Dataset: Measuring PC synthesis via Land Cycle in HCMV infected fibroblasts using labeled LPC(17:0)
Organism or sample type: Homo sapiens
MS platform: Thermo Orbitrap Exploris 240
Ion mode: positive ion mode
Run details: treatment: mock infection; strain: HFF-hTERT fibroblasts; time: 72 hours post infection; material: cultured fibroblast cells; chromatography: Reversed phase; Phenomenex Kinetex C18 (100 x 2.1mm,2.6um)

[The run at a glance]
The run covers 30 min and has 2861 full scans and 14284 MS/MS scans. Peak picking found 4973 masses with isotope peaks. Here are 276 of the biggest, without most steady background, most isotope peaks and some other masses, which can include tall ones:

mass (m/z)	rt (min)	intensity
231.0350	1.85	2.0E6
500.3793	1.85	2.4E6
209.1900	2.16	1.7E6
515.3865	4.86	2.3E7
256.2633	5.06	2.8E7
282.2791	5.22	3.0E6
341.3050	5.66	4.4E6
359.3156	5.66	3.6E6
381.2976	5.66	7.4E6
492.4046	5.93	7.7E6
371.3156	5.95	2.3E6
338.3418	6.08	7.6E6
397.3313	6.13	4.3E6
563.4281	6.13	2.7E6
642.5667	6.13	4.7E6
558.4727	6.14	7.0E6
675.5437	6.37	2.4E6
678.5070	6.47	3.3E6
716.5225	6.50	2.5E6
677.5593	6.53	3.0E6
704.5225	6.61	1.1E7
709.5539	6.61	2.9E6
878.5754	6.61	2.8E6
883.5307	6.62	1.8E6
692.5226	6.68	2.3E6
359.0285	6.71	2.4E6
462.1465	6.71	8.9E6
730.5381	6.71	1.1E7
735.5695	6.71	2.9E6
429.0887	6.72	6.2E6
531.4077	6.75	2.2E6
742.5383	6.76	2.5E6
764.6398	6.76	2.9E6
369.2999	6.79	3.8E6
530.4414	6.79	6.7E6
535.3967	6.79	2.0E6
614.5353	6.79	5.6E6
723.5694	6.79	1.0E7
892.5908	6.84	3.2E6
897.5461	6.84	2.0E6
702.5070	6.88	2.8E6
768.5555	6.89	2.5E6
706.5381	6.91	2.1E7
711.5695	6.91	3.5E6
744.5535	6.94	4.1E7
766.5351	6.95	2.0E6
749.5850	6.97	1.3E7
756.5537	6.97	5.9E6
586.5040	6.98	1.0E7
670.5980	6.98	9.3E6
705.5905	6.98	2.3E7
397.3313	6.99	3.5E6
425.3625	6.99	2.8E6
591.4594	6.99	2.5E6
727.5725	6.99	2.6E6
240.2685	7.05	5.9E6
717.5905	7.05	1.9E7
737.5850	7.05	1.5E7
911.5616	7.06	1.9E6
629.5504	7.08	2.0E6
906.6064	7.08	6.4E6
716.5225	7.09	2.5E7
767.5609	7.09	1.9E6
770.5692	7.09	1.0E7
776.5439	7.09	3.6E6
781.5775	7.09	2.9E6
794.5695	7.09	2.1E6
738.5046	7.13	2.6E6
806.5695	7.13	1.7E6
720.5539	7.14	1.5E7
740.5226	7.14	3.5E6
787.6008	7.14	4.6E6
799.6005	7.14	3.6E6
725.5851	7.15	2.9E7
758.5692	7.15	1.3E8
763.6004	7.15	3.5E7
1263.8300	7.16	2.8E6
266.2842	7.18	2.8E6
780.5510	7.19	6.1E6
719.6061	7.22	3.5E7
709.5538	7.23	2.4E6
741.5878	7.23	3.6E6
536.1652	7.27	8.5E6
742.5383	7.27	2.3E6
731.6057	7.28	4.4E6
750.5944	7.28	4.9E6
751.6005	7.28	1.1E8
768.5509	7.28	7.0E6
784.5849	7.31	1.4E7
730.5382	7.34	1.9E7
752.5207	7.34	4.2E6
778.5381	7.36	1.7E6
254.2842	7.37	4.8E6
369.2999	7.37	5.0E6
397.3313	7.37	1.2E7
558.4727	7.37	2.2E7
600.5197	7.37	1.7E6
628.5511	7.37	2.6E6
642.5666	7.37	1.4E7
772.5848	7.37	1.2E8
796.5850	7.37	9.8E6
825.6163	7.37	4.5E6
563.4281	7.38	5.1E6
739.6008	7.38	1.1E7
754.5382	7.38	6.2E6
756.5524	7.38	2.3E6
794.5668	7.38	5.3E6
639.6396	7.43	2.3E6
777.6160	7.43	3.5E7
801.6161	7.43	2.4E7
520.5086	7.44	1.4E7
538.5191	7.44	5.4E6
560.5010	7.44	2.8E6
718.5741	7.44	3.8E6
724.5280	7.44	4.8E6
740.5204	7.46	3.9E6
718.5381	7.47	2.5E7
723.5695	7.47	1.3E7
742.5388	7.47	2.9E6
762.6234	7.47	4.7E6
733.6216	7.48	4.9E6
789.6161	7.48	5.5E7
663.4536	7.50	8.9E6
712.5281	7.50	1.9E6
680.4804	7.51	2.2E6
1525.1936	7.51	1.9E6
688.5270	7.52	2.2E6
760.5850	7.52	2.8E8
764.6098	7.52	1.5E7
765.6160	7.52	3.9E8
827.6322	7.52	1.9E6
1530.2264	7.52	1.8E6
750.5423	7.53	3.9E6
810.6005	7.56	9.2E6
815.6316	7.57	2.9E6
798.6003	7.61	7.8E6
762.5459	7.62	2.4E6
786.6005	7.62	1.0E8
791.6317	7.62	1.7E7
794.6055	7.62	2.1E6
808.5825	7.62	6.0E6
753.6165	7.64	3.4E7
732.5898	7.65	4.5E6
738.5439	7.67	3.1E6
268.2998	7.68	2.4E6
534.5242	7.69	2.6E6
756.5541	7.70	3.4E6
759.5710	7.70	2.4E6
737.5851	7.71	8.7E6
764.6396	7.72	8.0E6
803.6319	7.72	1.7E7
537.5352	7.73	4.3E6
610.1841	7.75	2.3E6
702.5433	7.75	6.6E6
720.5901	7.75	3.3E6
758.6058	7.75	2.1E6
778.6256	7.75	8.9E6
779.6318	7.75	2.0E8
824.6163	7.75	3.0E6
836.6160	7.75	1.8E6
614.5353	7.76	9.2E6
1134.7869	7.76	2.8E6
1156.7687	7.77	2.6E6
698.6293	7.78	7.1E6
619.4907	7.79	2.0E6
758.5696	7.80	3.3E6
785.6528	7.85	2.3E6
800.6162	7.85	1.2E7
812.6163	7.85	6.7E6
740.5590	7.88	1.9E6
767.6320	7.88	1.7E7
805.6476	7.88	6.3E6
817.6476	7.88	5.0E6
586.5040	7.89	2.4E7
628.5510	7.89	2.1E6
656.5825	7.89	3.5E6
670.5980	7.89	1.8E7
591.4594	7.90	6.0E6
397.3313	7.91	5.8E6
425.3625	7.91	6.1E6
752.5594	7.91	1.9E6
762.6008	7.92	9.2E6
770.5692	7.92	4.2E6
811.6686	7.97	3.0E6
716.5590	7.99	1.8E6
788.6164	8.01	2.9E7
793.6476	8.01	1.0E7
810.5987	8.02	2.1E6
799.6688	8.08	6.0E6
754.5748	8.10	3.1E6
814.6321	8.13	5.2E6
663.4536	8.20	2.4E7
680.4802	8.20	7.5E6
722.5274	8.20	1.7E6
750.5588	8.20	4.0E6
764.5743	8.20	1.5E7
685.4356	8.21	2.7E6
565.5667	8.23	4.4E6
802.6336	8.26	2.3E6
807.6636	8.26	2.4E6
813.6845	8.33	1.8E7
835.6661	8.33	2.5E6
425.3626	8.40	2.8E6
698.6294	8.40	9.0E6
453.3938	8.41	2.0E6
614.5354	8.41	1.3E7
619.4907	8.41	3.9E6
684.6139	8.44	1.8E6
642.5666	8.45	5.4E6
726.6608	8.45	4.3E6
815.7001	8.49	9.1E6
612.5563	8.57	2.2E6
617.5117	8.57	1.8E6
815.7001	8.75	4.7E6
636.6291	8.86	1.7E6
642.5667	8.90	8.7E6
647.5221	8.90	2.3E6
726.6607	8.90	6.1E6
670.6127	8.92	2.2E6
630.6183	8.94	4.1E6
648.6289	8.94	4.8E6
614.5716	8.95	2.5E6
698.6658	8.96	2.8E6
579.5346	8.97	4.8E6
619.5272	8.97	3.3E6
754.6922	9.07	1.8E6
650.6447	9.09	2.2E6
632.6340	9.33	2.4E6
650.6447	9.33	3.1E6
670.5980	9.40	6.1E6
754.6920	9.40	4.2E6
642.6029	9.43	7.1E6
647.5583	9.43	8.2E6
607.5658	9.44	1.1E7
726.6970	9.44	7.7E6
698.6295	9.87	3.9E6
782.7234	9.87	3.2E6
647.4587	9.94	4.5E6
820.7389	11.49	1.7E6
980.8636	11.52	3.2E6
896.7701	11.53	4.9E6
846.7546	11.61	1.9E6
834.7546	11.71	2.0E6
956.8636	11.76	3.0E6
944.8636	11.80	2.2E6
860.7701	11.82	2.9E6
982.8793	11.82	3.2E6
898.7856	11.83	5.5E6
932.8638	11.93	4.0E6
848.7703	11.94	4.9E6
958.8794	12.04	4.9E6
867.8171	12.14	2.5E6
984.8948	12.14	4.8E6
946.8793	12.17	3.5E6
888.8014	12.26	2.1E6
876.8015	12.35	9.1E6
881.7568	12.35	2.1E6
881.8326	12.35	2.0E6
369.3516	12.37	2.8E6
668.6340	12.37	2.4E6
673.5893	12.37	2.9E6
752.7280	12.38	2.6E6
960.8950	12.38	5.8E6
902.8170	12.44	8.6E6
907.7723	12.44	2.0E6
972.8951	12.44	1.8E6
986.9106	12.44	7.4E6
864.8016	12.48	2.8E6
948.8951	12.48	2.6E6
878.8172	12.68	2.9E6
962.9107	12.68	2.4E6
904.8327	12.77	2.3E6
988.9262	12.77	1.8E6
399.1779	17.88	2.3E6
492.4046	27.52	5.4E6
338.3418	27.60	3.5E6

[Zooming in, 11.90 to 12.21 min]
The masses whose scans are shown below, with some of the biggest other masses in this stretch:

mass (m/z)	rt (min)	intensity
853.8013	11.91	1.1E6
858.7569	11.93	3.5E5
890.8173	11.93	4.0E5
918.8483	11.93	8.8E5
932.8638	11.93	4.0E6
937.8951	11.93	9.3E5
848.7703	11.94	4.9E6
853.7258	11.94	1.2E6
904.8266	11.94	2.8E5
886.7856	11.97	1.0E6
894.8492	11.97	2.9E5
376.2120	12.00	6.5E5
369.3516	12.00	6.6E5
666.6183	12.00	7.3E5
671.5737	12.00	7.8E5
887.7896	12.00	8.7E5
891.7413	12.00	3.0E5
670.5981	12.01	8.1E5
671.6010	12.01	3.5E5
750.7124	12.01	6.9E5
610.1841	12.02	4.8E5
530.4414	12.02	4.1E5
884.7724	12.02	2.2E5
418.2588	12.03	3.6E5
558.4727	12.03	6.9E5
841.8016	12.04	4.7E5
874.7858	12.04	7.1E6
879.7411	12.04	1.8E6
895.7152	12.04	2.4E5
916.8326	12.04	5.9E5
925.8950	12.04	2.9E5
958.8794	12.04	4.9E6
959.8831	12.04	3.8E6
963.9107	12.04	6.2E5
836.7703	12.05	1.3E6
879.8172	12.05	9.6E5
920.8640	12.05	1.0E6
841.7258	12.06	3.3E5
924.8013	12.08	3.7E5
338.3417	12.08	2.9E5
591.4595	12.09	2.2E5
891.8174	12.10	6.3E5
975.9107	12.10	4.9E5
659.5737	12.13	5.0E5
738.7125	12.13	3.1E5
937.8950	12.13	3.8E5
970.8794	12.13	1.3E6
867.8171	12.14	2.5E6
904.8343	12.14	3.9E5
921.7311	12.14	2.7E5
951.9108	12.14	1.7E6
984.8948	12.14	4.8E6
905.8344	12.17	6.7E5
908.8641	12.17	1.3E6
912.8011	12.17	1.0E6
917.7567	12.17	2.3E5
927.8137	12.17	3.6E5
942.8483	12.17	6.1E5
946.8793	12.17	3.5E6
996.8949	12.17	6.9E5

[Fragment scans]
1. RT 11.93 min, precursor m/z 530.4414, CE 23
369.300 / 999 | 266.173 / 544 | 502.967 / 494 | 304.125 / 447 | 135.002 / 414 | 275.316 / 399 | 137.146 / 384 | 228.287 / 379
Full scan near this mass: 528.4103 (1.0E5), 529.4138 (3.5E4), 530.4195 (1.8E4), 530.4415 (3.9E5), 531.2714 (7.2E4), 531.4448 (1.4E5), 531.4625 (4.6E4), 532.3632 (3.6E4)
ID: Ion formula probably C30H60NO6+. Much of the strong signal is not assigned to this ion.

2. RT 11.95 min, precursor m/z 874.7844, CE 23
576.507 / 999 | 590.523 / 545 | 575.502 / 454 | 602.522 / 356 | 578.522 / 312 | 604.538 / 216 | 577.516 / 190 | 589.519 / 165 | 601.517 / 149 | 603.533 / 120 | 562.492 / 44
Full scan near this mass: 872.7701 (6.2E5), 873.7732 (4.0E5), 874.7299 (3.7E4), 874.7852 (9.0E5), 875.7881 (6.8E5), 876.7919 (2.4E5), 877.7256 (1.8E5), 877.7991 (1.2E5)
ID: Level 3: TG 52:3 | C55H100O6 | [M+NH4]+.
Fragment ions: 575.502: C37H67O4+ | 589.519: C38H69O4+ | 603.533: C39H71O4+

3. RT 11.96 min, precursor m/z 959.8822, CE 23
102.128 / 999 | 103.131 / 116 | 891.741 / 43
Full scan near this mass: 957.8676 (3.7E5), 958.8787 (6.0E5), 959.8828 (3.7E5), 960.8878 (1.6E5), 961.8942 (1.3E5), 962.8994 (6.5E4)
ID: Ion formula C61H116NO6+; adduct and structure open. The selected precursor is its M+1 isotope peak. Confidence 0.94.

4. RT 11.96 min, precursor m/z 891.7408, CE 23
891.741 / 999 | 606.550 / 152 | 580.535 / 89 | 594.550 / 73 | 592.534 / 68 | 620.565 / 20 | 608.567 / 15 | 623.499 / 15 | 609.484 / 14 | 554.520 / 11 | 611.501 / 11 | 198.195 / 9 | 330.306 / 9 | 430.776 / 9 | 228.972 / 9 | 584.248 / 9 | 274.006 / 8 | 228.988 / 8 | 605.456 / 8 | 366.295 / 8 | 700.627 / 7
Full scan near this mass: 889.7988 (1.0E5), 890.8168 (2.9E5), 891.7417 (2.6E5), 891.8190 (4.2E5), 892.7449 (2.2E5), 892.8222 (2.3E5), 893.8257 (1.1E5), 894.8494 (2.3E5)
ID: Ion formula C56H100NaO6+; adduct and structure open. This ion alone may not settle the call. The spectrum may be mixed.

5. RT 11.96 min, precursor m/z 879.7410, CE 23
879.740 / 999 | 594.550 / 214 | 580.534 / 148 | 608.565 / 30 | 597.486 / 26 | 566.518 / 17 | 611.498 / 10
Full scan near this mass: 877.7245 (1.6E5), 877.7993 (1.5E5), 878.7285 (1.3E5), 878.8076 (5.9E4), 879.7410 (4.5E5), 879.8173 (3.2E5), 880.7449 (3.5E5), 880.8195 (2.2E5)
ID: Comes out with scan 2, and the two masses fit one molecule, C55H100O6, as [M+NH4]+ there and [M+Na]+ here. So this ion is probably C55H100NaO6+.

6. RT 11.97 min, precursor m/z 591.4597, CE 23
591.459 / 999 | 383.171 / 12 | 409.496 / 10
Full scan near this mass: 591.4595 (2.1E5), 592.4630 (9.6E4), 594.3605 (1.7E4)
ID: Ion formula C34H64NaO6+; adduct and structure open. This ion alone may not settle the call.

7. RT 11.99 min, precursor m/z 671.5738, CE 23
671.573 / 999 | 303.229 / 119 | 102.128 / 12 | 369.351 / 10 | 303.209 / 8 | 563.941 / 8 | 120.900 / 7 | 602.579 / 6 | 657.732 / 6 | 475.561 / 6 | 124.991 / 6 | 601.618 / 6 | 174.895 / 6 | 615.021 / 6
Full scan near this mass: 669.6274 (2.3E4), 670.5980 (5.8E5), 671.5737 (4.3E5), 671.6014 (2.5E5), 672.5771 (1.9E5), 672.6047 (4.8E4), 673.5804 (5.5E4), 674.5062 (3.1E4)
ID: Tentatively the lipid CE 18:2 (C45H76O2, [M+Na]+). This ion alone may not settle the call. Confidence 0.66.
Fragment ions: 303.229: C18H32NaO2+ | 369.351: C27H45+ | 671.573: C45H76NaO2+ (precursor)

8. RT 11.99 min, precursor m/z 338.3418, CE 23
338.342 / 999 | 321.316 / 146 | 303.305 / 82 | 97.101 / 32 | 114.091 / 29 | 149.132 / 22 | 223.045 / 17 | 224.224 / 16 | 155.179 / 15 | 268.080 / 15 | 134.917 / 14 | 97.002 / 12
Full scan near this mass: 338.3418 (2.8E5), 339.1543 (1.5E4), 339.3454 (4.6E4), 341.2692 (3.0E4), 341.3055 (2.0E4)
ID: C22H44NO+; most likely C22H43NO as [M+H]+. No structure assigned. Confidence 0.84.
Fragment ions: 97.101: C7H13+ | 114.091: C6H12NO+ | 149.132: C11H17+ | 155.179: C11H23+ | 303.305: C22H39+ (loss of H2O + NH3) | 321.316: C22H41O+ (loss of NH3) | 338.342: C22H44NO+ (precursor)

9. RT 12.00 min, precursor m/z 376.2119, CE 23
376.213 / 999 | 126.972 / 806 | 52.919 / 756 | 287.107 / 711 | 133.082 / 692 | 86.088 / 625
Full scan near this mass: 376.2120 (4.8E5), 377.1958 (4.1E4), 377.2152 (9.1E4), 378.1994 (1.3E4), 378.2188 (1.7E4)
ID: Ion formula probably C21H30NO5+. A better scan would help confirm this. Much of the strong signal is not assigned to this ion.

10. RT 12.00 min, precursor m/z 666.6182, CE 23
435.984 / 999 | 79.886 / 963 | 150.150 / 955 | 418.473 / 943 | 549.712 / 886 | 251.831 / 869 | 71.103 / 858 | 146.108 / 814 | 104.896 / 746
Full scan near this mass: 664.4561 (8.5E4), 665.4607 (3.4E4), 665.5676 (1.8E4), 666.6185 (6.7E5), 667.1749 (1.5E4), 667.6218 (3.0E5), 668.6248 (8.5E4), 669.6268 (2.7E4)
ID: Elutes with scan 7, and the two masses fit one molecule, C45H76O2, as [M+Na]+ there and [M+NH4]+ here. That would make the ion C45H80NO2+.

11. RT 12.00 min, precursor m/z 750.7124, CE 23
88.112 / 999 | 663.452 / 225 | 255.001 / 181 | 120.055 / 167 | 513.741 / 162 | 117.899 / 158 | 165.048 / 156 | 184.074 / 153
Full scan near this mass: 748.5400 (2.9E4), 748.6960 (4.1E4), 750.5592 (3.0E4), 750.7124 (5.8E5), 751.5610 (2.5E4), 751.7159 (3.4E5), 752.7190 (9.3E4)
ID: Ion formula probably C51H92NO2+. A better scan would help confirm this. Much of the strong signal is not assigned to this ion.

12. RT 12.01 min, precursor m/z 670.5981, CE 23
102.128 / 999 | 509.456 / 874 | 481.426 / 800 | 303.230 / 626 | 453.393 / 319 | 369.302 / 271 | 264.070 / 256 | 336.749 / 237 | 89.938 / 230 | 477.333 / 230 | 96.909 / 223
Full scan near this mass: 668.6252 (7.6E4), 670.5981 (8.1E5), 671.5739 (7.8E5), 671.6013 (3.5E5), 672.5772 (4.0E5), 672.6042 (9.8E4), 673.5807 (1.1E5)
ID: Ion formula C40H80NO6+; adduct and structure open. Confidence 0.99.
Fragment ions: 453.393: C28H53O4+ | 481.426: C30H57O4+ | 509.456: C32H61O4+

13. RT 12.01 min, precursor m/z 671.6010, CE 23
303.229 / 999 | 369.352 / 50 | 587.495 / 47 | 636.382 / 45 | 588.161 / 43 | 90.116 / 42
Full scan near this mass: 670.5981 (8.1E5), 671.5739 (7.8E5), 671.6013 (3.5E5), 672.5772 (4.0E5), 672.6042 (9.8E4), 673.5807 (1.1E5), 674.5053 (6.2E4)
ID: Ion formula C40H80NO6+; adduct and structure open. The selected precursor is its M+1 isotope peak. The spectrum may be mixed.

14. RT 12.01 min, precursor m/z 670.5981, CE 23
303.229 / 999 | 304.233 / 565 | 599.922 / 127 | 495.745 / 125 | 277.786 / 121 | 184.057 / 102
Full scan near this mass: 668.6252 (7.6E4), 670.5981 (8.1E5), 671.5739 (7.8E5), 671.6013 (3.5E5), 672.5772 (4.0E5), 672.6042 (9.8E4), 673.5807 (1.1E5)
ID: Ion formula C40H80NO6+; adduct and structure open. A better scan would help confirm this. Much of the strong signal is not assigned to this ion.

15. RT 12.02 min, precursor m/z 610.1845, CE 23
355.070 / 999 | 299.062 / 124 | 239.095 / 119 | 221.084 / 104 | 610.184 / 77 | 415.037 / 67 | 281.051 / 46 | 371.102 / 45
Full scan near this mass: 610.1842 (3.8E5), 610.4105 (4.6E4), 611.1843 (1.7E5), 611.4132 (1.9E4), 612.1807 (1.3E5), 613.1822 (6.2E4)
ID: Reads as siloxane background ion. Confidence 0.95.

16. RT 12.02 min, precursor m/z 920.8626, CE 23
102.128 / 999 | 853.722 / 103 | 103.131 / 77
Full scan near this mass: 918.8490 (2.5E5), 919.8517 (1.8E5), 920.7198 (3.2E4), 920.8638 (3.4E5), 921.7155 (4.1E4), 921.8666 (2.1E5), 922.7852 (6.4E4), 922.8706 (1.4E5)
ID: Ion formula probably C58H114NO6+. A better scan would help confirm this. Confidence 0.84.

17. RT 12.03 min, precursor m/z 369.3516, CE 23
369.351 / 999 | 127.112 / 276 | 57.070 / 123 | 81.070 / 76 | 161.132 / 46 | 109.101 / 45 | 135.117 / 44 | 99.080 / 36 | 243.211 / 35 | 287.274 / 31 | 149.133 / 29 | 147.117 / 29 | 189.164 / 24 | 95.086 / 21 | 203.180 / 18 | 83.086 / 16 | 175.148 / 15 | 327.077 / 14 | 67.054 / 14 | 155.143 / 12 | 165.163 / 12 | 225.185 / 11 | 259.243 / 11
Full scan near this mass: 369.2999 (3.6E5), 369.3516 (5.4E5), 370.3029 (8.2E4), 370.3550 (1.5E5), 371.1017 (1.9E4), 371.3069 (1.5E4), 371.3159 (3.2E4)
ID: Ion formula C27H45+; adduct and structure open. A better scan would help confirm this. Confidence 0.90.
Fragment ions: 57.070: C4H9+ | 67.054: C5H7+ | 81.070: C6H9+ | 83.086: C6H11+ | 95.086: C7H11+ | 109.101: C8H13+ | 135.117: C10H15+ | 147.117: C11H15+ | 149.133: C11H17+ | 161.132: C12H17+ | 165.163: C12H21+ | 175.148: C13H19+ | 189.164: C14H21+ | 203.180: C15H23+ | 243.211: C18H27+ | 259.243: C19H31+ | 287.274: C21H35+ (loss of C6H10) | 369.351: C27H45+ (precursor)

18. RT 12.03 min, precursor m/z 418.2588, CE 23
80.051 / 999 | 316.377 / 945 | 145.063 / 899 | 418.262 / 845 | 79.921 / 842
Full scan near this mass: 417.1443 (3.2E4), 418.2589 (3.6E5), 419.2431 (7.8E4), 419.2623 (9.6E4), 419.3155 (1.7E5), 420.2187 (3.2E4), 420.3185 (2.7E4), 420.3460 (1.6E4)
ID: Ion formula probably C24H36NO5+. This ion alone may not settle the call.

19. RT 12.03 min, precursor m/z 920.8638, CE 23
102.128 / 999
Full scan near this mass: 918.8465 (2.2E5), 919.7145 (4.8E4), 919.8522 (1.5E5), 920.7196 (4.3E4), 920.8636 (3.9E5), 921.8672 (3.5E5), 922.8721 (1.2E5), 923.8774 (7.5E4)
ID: Ion formula C58H114NO6+; adduct and structure open. Confidence 0.94.

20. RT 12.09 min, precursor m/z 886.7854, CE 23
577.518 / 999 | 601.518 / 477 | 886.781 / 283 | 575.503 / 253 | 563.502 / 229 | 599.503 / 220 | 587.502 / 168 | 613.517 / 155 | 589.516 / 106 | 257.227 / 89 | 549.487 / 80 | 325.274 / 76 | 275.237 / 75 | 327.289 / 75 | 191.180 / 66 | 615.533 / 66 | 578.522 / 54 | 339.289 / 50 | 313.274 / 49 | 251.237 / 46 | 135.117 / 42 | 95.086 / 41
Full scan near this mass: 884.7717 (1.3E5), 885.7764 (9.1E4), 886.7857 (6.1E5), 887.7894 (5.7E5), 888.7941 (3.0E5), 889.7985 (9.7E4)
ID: triacylglycerol; TG 53:4; C56H100O6; [M+NH4]+. Only the total of carbons and double bonds is known.
Fragment ions: 95.086: C7H11+ | 135.117: C10H15+ | 191.180: C14H23+ | 251.237: C17H31O+ | 257.227: C19H29+ | 275.237: C19H31O+ | 313.274: C19H37O3+ | 325.274: C20H37O3+ | 327.289: C20H39O3+ | 339.289: C21H39O3+ | 549.487: C35H65O4+ | 563.502: C36H67O4+ | 575.503: C37H67O4+ | 577.518: C37H69O4+ | 587.502: C38H67O4+ | 599.503: C39H67O4+ | 601.518: C39H69O4+ | 613.517: C40H69O4+ | 615.533: C40H71O4+ | 886.781: C56H104NO6+ (precursor)

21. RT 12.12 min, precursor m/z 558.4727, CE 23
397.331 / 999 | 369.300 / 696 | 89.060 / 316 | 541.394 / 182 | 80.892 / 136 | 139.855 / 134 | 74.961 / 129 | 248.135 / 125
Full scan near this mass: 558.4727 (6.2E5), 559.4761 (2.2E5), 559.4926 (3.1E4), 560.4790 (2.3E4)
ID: Ion formula probably C32H64NO6+.
Fragment ions: 369.300: C22H41O4+ | 397.331: C24H45O4+

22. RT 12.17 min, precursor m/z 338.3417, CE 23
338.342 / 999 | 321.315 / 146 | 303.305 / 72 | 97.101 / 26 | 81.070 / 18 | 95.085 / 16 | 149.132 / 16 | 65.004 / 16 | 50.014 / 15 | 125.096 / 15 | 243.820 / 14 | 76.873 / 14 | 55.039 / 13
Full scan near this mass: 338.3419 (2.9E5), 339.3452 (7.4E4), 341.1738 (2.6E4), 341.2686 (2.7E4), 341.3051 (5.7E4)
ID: Ion formula C22H44NO+; adduct and structure open. Confidence 1.00.
Fragment ions: 81.070: C6H9+ | 95.085: C7H11+ | 97.101: C7H13+ | 125.096: C8H13O+ | 149.132: C11H17+ | 303.305: C22H39+ (loss of H2O + NH3) | 321.315: C22H41O+ (loss of NH3) | 338.342: C22H44NO+ (precursor)

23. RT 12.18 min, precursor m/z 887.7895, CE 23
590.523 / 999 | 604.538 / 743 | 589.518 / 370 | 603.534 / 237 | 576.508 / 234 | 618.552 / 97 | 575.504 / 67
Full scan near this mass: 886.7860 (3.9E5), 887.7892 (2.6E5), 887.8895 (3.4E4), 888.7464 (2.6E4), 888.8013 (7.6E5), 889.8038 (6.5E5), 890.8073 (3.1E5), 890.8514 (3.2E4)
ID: Ion formula probably C56H104NO6+. The selected precursor is its M+1 isotope peak.

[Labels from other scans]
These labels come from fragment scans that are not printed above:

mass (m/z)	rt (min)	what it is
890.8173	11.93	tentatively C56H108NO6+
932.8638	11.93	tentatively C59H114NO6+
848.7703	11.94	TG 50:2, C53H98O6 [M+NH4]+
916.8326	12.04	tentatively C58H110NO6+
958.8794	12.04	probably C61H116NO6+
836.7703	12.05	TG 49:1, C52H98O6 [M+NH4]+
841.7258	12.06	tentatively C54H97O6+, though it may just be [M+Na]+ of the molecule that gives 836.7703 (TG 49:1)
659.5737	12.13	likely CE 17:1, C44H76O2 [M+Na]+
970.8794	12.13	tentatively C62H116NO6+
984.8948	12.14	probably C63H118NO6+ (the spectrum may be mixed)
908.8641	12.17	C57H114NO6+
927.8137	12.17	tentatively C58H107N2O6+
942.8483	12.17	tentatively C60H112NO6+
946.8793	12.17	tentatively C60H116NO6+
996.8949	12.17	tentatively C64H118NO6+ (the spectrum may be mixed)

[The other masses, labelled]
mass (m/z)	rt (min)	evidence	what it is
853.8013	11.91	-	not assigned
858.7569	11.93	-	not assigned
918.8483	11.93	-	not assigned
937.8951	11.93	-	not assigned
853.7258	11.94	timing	probably [M+Na]+ of the molecule that gives 848.7703 (TG 50:2)
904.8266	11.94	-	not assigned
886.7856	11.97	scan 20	TG 53:4, C56H100O6 [M+NH4]+
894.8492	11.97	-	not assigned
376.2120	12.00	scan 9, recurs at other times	tentatively C21H30NO5+ (the spectrum may be mixed) (perhaps background, or a peak's tail)
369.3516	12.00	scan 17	probably C27H45+
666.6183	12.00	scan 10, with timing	probably [M+NH4]+ of the molecule that gives 671.5737 (tentatively CE 18:2)
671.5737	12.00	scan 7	tentatively CE 18:2, C45H76O2 [M+Na]+
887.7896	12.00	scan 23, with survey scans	probably an isotope peak of 886.7856
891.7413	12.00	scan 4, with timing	probably [M+Na]+ of the molecule that gives 886.7856 (TG 53:4)
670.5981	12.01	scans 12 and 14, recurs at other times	C40H80NO6+ (perhaps background, or a peak's tail)
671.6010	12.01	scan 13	perhaps an isotope peak of C40H80NO6+
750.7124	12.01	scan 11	tentatively C51H92NO2+ (the spectrum may be mixed)
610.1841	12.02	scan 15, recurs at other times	probably a siloxane background ion (perhaps background, or a peak's tail)
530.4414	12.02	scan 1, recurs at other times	tentatively C30H60NO6+ (the spectrum may be mixed) (perhaps background, or a peak's tail)
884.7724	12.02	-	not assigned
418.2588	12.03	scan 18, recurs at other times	tentatively C24H36NO5+ (perhaps background, or a peak's tail)
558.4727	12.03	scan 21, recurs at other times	tentatively C32H64NO6+ (perhaps background, or a peak's tail)
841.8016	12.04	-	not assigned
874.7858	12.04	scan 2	TG 52:3, C55H100O6 [M+NH4]+
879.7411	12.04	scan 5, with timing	probably [M+Na]+ of the molecule that gives 874.7858 (TG 52:3)
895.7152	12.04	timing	probably [M+K]+ of the molecule that gives 874.7858 (TG 52:3)
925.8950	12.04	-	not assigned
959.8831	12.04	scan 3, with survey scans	probably an isotope peak of 958.8794
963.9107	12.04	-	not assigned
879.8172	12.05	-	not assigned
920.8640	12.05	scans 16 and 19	tentatively C58H114NO6+
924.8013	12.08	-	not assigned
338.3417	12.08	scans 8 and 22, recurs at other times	probably C22H43NO [M+H]+ (perhaps background, or a peak's tail)
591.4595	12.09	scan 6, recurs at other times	probably C34H64NaO6+ (perhaps background, or a peak's tail)
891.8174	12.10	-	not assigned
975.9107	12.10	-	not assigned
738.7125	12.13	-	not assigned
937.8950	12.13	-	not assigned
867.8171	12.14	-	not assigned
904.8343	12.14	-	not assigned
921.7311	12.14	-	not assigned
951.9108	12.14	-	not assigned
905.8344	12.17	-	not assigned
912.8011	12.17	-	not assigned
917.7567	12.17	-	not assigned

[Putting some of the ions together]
- At 11.94 min, 2 masses probably come from one molecule, TG 50:2 (C53H98O6): 848.7703 [M+NH4]+ and 853.7258 [M+Na]+.
- At 11.97 min, 2 masses probably come from one molecule, TG 53:4 (C56H100O6): 886.7856 [M+NH4]+ and 891.7413 [M+Na]+.
- At 12.00 min, 2 masses probably come from one molecule, tentatively CE 18:2 (C45H76O2): 671.5737 [M+Na]+ and 666.6183 [M+NH4]+.
- At 12.04 min, 3 masses probably come from one molecule, TG 52:3 (C55H100O6): 874.7858 [M+NH4]+, 879.7411 [M+Na]+ and 895.7152 [M+K]+.